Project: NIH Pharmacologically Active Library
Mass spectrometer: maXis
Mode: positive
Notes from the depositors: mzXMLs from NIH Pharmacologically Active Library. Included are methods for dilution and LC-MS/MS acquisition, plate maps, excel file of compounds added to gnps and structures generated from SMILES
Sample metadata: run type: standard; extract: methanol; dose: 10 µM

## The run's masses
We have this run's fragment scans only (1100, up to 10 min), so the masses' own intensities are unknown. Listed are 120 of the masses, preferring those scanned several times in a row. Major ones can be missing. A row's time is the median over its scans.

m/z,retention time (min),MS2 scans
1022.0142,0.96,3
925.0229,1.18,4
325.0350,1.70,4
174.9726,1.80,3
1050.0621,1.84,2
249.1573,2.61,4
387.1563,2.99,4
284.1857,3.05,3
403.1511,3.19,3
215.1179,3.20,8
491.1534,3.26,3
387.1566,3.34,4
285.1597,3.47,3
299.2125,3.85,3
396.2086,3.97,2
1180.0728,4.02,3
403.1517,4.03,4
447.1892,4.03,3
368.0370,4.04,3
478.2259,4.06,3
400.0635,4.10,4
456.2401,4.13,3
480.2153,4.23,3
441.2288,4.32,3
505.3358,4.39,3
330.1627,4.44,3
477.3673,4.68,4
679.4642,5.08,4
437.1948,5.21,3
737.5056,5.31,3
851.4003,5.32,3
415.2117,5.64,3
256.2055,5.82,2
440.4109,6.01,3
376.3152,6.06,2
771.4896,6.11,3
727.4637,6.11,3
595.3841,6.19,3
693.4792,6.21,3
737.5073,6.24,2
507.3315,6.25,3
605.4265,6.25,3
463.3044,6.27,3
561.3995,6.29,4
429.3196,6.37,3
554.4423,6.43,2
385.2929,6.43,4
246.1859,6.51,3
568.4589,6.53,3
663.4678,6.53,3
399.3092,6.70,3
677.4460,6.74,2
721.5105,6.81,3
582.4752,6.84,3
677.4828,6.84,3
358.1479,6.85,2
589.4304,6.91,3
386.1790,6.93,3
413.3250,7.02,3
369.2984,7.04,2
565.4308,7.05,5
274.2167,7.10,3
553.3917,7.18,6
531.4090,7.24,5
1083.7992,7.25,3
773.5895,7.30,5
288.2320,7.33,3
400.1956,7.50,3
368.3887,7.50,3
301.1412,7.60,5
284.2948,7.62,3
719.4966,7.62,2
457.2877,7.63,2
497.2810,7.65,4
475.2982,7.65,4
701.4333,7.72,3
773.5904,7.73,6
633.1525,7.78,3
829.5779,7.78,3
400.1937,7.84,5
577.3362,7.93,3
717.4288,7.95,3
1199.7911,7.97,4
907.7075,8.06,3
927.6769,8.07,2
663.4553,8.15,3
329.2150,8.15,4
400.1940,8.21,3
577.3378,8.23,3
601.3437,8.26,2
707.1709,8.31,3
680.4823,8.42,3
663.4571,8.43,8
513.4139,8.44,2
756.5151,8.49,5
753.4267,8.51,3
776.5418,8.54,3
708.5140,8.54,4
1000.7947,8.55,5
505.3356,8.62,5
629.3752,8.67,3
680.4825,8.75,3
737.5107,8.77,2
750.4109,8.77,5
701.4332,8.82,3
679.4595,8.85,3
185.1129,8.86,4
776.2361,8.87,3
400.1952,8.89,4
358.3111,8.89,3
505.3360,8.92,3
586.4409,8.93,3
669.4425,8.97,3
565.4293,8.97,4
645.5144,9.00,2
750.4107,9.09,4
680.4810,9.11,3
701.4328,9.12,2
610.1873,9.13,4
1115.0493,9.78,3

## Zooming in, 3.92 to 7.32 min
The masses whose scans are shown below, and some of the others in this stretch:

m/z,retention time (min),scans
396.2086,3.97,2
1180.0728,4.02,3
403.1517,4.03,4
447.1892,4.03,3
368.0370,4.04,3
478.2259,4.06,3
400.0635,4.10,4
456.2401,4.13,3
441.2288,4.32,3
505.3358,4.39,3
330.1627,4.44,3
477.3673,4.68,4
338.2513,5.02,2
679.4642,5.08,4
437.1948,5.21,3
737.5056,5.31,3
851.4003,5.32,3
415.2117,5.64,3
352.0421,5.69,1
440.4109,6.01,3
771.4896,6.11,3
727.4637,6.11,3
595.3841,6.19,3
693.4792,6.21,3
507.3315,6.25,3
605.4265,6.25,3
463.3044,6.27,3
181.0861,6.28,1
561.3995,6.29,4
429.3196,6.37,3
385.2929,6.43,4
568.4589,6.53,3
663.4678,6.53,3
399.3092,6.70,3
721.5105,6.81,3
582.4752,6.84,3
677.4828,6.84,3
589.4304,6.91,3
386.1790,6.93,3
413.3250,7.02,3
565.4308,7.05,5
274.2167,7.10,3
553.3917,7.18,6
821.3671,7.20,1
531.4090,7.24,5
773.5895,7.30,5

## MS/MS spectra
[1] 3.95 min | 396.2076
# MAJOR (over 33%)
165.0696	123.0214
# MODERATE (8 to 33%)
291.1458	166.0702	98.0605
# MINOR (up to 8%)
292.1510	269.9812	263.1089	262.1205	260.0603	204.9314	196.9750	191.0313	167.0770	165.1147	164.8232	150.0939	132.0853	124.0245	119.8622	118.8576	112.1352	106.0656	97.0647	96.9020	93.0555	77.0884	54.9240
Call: Spiperone, O=C(CCCN1CCC2(CC1)C(=O)NCN2c1ccccc1)c1ccc(F)cc1; C23H26FN3O2, [M+H]+. No standard was run.
Ranked candidates for C23H26FN3O2 [M+H]+:
  1.00 Spiperone, O=C(CCCN1CCC2(CC1)C(=O)NCN2c1ccccc1)c1ccc(F)cc1
  0.00 other
Annotated peaks:
  97.0647 C6H9O+
  98.0605 C5H8NO+
  150.0939 C6H13FNO2+
  291.1458 C19H19N2O+
  292.1510 C20H19FN+

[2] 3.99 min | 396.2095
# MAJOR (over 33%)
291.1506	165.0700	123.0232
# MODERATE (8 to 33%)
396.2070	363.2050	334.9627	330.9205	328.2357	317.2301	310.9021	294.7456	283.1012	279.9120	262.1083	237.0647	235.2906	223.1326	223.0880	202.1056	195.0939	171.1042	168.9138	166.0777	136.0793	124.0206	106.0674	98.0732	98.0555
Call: Spiperone, O=C(CCCN1CCC2(CC1)C(=O)NCN2c1ccccc1)c1ccc(F)cc1; C23H26FN3O2, [M+H]+. No standard was run. Class: Organooxygen compounds.
Ranked candidates for C23H26FN3O2 [M+H]+:
  1.00 Spiperone, O=C(CCCN1CCC2(CC1)C(=O)NCN2c1ccccc1)c1ccc(F)cc1
  0.00 other
Annotated peaks:
  106.0674 C4H9FNO+
  124.0206 C6H3FNO+
  166.0777 C8H9FN3+
  195.0939 C10H12FN2O+
  237.0647 C14H9N2O2+
  363.2050 C23H27N2O2+ loss of FN
  396.2070 C23H27FN3O2+ (precursor)

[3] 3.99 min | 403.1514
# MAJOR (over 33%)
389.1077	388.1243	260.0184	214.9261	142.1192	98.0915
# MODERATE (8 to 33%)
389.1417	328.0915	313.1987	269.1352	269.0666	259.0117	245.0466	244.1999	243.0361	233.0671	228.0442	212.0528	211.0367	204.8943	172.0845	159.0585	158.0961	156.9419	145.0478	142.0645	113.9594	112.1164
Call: [M+H]+ of C21H26N2O2S2; best candidate, uncertain: Sulforidazine, CN1CCCCC1CCN1c2ccccc2Sc2ccc(S(C)(=O)=O)cc21. A better scan would help confirm this.
Ranked candidates for C21H26N2O2S2 [M+H]+:
  0.53 Sulforidazine, CN1CCCCC1CCN1c2ccccc2Sc2ccc(S(C)(=O)=O)cc21
  0.07 CSc1ccc2c(c1)N(CCC1CCCCN1C)c1ccccc1S2(=O)=O
  0.03 CN1CCCCC1CCN1c2ccccc2S(=O)c2ccc(S(C)=O)cc21
  0.37 other
Annotated peaks:
  142.0645 C10H8N+
  158.0961 C11H12N+
  159.0585 C6H11N2OS+
  211.0367 C9H11N2S2+
  212.0528 C13H10NS+
  233.0671 C10H17O2S2+
  245.0466 C14H13S2+
  260.0184 C13H10NOS2+
  269.0666 C13H17O2S2+

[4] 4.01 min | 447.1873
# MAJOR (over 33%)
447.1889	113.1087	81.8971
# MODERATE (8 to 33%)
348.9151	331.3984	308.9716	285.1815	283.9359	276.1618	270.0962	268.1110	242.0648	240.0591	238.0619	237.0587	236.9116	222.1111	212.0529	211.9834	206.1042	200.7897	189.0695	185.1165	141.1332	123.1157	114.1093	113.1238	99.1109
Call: Thioproperazine, CN1CCN(CCCN2c3ccccc3Sc3ccc(S(=O)(=O)N(C)C)cc32)CC1; C22H30N4O2S2, [M+H]+. No standard was run.
Ranked candidates for C22H30N4O2S2 [M+H]+:
  1.00 Thioproperazine, CN1CCN(CCCN2c3ccccc3Sc3ccc(S(=O)(=O)N(C)C)cc32)CC1
  0.00 other
Annotated peaks:
  113.1087 C6H13N2+ (*CN1CCN(C)CC1)
  123.1157 C9H15+
  211.9834 C8H6NO2S2+
  285.1815 C19H25O2+
  447.1889 C22H31N4O2S2+ (precursor)

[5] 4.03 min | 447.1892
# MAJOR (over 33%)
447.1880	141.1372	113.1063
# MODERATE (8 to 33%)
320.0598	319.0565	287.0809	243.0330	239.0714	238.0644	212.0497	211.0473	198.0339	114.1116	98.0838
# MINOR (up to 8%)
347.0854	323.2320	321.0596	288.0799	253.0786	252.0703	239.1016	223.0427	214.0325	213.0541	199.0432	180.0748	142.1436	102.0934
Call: Thioproperazine, CN1CCN(CCCN2c3ccccc3Sc3ccc(S(=O)(=O)N(C)C)cc32)CC1; C22H30N4O2S2, [M+H]+. No standard was run.
Ranked candidates for C22H30N4O2S2 [M+H]+:
  1.00 Thioproperazine, CN1CCN(CCCN2c3ccccc3Sc3ccc(S(=O)(=O)N(C)C)cc32)CC1
  0.00 other
Annotated peaks:
  113.1063 C6H13N2+ (*CN1CCN(C)CC1)
  141.1372 C8H17N2+ (*CCCN1CCN(C)CC1)
  180.0748 C8H10N3O2+
  239.1016 C7H19N4OS2+
  243.0330 C11H7N4OS+
  287.0809 C15H15N2O2S+
  319.0565 C15H15N2O2S2+ (*CN1c2ccccc2Sc2ccc(S(=O)(=O)N(C)C)cc21)
  347.0854 C17H19N2O2S2+ (*CCCN1c2ccccc2Sc2ccc(S(=O)(=O)N(C)C)cc21)
  447.1880 C22H31N4O2S2+ (precursor)

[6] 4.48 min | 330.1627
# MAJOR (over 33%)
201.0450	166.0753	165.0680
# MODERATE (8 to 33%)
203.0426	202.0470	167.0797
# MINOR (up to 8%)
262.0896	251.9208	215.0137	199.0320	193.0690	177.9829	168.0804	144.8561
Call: The ion is C20H25ClNO+. Class: Benzene and substituted derivatives.
Annotated peaks:
  165.0680 C13H9+
  199.0320 C13H8Cl+
  201.0450 C13H10Cl+

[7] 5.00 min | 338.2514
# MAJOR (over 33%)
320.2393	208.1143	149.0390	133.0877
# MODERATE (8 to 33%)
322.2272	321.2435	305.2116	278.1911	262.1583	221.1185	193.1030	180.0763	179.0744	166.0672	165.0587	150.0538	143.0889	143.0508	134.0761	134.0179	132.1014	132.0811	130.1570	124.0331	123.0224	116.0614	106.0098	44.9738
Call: suloctidil, CCCCCCCCNC(C)C(O)c1ccc(SC(C)C)cc1; C20H35NOS, [M+H]+. No standard was run. Class: Benzene and substituted derivatives.
Ranked candidates for C20H35NOS [M+H]+:
  1.00 suloctidil, CCCCCCCCNC(C)C(O)c1ccc(SC(C)C)cc1
  0.00 other
Annotated peaks:
  130.1570 C8H20N+ (*NCCCCCCCC)
  132.0811 C9H10N+
  143.0508 C7H11OS+
  143.0889 C8H15S+
  166.0672 C9H12NS+
  193.1030 C12H17S+
  208.1143 C12H18NS+
  278.1911 C17H28NS+ loss of C3H8O
  320.2393 C20H34NS+ loss of H2O

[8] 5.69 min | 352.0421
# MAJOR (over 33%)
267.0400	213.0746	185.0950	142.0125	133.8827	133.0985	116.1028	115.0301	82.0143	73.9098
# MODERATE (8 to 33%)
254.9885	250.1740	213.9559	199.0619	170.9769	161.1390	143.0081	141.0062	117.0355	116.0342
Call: Meloxicam, Cc1cnc(NC(=O)C2=C(O)c3ccccc3S(=O)(=O)N2C)s1; C14H13N3O4S2, [M+H]+. No standard was run.
Ranked candidates for C14H13N3O4S2 [M+H]+:
  0.93 Meloxicam, Cc1cnc(NC(=O)C2=C(O)c3ccccc3S(=O)(=O)N2C)s1
  0.07 other
Annotated peaks:
  142.0125 C5H4NO4+
  143.0081 C4H3N2O4+
  170.9769 C3H7O4S2+
  185.0950 C13H13O+
  254.9885 C9H7N2O3S2+ loss of C5H7NO
  267.0400 C11H11N2O4S+ loss of C3H3NS

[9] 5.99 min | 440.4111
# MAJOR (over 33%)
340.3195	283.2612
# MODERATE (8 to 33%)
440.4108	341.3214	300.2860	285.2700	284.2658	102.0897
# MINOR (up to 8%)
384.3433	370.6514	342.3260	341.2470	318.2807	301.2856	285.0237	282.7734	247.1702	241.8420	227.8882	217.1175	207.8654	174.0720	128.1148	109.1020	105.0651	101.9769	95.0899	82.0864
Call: Likely formula C27H53NO3 ([M+H]+, ion C27H54NO3+).
Ranked candidates for C27H53NO3 [M+H]+:
  0.21 CCCCCCCCCCCCCCCC(=O)OCCN1C(C)(C)CC(O)CC1(C)C (in silico)
  0.79 other
Annotated peaks:
  102.0897 C5H12NO+
  283.2612 C18H35O2+
  300.2860 C18H38NO2+
  340.3195 C21H42NO2+
  384.3433 C23H46NO3+ loss of C4H8
  440.4108 C27H54NO3+ (precursor)

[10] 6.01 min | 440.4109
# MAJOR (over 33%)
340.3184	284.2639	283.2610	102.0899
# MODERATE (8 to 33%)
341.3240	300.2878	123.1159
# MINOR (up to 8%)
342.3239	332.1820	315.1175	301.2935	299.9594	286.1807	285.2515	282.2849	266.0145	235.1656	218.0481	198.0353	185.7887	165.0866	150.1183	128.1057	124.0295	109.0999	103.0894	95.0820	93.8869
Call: Likely formula C27H53NO3 ([M+H]+, ion C27H54NO3+). Class: Fatty Acyls.
Ranked candidates for C27H53NO3 [M+H]+:
  0.21 CCCCCCCCCCCCCCCC(=O)OCCN1C(C)(C)CC(O)CC1(C)C (in silico)
  0.79 other
Annotated peaks:
  102.0899 C5H12NO+
  109.0999 C8H13+
  123.1159 C9H15+
  128.1057 C7H14NO+
  283.2610 C18H35O2+
  300.2878 C18H38NO2+
  340.3184 C21H42NO2+

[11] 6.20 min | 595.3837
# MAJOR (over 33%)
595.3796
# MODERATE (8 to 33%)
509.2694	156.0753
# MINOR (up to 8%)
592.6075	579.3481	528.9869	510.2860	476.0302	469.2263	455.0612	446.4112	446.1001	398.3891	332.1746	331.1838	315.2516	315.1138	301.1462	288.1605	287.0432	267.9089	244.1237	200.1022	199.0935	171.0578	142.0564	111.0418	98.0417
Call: Tentative composition C33H55O9+. A better scan would help confirm this.

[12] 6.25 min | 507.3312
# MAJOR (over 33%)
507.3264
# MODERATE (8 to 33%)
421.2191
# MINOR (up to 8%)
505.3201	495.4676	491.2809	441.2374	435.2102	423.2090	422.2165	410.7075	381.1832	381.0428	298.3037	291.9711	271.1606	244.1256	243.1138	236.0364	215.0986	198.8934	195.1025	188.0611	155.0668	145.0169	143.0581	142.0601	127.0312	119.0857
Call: Tentative composition C29H47O7+. A better scan would help confirm this.

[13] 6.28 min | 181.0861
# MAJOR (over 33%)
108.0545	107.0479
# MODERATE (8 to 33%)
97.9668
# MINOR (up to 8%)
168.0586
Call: Likely formula C10H12O3 ([M+H]+, ion C10H13O3+).
Annotated peaks:
  107.0479 C7H7O+ loss of C3H6O2

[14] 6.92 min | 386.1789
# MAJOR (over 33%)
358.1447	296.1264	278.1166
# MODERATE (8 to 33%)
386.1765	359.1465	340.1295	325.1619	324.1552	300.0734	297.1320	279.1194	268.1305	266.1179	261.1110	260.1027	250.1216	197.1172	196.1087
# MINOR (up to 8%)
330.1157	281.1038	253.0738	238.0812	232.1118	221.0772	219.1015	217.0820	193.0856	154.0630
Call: Likely formula C22H27NO3S ([M+H]+, ion C22H28NO3S+).
Ranked candidates for C22H27NO3S [M+H]+:
  0.11 CCCc1c(C(=O)SCC)c(CC)nc(-c2ccccc2)c1C(=O)OCC
  0.09 CCCc1nc(-c2ccccc2)c(C(=O)OCC)c(CC)c1C(=O)SCC
  0.80 other
Annotated peaks:
  154.0630 C11H8N+
  193.0856 C11H13O3+
  197.1172 C11H17O3+
  219.1015 C13H15O3+
  232.1118 C17H14N+
  250.1216 C17H16NO+
  268.1305 C17H18NO2+
  278.1166 C18H16NO2+
  296.1264 C18H18NO3+ loss of C4H10S
  324.1552 C20H22NO3+ loss of C2H6S
  325.1619 C21H25OS+ loss of CH3NO2
  330.1157 C18H20NO3S+ loss of C4H8
  358.1447 C20H24NO3S+ loss of C2H4
  386.1765 C22H28NO3S+ (precursor)

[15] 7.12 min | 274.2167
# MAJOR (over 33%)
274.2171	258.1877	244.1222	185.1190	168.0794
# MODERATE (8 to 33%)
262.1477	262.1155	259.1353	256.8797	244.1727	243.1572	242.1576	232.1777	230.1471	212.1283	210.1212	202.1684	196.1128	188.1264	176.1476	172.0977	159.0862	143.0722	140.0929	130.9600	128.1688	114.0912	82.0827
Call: The ion is C18H28NO+. A better scan would help confirm this. Much of the strong signal is not assigned to this ion.

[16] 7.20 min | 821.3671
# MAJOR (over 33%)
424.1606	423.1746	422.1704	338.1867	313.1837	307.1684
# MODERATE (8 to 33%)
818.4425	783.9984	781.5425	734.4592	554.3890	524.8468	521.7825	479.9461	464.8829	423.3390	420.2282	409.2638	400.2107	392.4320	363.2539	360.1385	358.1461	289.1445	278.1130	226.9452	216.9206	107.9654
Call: [2M+Na]+ of C23H29NO3S, probably CCCOC(=O)c1c(-c2ccccc2)nc(CC)c(C(=O)SCC)c1CCC. This ion alone may not settle the call.
Annotated peaks:
  216.9206 C4H2NaO5S2+
  278.1130 C16H17NNaO2+
  313.1837 C17H29O3S+

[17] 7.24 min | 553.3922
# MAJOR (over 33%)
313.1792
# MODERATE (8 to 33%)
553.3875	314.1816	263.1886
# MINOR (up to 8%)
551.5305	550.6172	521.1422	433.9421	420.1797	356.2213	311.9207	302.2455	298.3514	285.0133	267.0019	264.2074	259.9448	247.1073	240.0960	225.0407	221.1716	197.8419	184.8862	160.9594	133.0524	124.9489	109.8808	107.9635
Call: [M+Na]+ of C33H54O5; a weak lead is vitamin e succinate, Cc1c(C)c2c(c(C)c1OC(=O)CCC(=O)O)CCC(C)(CCCC(C)CCCC(C)CCCC(C)C)O2 or something close to it. A better scan would help confirm this.
Annotated peaks:
  221.1716 C11H25O4+
  553.3875 C33H54NaO5+ (precursor)

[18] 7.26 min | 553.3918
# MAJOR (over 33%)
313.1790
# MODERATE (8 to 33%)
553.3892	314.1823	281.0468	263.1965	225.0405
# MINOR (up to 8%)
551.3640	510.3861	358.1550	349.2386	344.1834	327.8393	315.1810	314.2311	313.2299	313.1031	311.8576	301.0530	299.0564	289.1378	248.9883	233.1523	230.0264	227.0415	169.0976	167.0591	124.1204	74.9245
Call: [M+Na]+ of C33H54O5; a weak lead is vitamin e succinate, Cc1c(C)c2c(c(C)c1OC(=O)CCC(=O)O)CCC(C)(CCCC(C)CCCC(C)CCCC(C)C)O2 or something close to it. A better scan would help confirm this.
Annotated peaks:
  263.1965 C15H28NaO2+
  289.1378 C15H22NaO4+
  313.1031 C16H18NaO5+
  349.2386 C21H33O4+
  553.3892 C33H54NaO5+ (precursor)

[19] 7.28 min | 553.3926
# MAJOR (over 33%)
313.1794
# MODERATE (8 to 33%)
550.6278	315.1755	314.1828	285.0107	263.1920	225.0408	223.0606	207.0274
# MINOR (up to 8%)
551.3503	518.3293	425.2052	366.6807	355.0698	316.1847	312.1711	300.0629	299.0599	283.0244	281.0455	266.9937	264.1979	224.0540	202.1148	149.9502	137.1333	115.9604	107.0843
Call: [M+Na]+ of C33H54O5; a weak lead is vitamin e succinate, Cc1c(C)c2c(c(C)c1OC(=O)CCC(=O)O)CCC(C)(CCCC(C)CCCC(C)CCCC(C)C)O2 or something close to it. A better scan would help confirm this.
Annotated peaks:
  223.0606 C11H11O5+

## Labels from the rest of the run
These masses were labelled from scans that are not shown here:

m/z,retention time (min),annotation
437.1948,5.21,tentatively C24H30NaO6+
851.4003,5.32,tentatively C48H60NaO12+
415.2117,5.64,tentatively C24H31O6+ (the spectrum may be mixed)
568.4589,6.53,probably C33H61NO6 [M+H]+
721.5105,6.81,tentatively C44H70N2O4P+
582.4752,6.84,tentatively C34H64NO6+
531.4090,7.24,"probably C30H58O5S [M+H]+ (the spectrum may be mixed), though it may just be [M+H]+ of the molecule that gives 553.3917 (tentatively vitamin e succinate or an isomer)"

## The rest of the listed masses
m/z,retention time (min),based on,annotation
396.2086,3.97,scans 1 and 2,"Spiperone, C23H26FN3O2 [M+H]+"
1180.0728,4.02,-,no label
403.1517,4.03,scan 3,"tentatively Sulforidazine, C21H26N2O2S2 [M+H]+"
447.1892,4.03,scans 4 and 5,"Thioproperazine, C22H30N4O2S2 [M+H]+"
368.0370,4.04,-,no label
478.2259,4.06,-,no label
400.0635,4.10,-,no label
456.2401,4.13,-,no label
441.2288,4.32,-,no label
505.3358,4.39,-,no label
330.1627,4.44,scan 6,C20H25ClNO+
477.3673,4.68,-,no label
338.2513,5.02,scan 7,"suloctidil, C20H35NOS [M+H]+"
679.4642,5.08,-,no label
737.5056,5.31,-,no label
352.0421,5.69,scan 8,"Meloxicam, C14H13N3O4S2 [M+H]+"
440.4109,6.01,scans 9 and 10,probably C27H53NO3 [M+H]+
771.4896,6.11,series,"probably a PEG-type polymer or detergent, one of a series with steps of C2H4O"
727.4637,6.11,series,"probably a PEG-type polymer or detergent, one of a series with steps of C2H4O"
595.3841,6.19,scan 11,"tentatively C33H55O9+, in a PEG-type series, so probably a contaminant"
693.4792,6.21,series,"probably a PEG-type polymer or detergent, one of a series with steps of C2H4O"
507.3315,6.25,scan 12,"tentatively C29H47O7+, in a PEG-type series, so probably a contaminant"
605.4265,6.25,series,"probably a PEG-type polymer or detergent, one of a series with steps of C2H4O"
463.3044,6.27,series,"probably a PEG-type polymer or detergent, one of a series with steps of C2H4O"
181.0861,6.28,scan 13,probably C10H12O3 [M+H]+
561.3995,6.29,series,"probably a PEG-type polymer or detergent, one of a series with steps of C2H4O"
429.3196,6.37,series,"probably a PEG-type polymer or detergent, one of a series with steps of C2H4O"
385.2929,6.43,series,"probably a PEG-type polymer or detergent, one of a series with steps of C2H4O"
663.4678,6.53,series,"probably a PEG-type polymer or detergent, one of a series with steps of C2H4O"
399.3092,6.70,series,"probably a PEG-type polymer or detergent, one of a series with steps of C2H4O"
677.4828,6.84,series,"probably a PEG-type polymer or detergent, one of a series with steps of C2H4O"
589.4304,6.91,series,"probably a PEG-type polymer or detergent, one of a series with steps of C2H4O"
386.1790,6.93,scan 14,probably C22H27NO3S [M+H]+
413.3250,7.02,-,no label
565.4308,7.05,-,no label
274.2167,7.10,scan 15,probably C18H28NO+ (the spectrum may be mixed)
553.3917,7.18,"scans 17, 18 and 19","tentatively vitamin e succinate or an isomer, C33H54O5 [M+Na]+"
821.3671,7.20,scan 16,"likely CCCOC(=O)c1c(-c2ccccc2)nc(CC)c(C(=O)SCC)c1CCC, C23H29NO3S [2M+Na]+"
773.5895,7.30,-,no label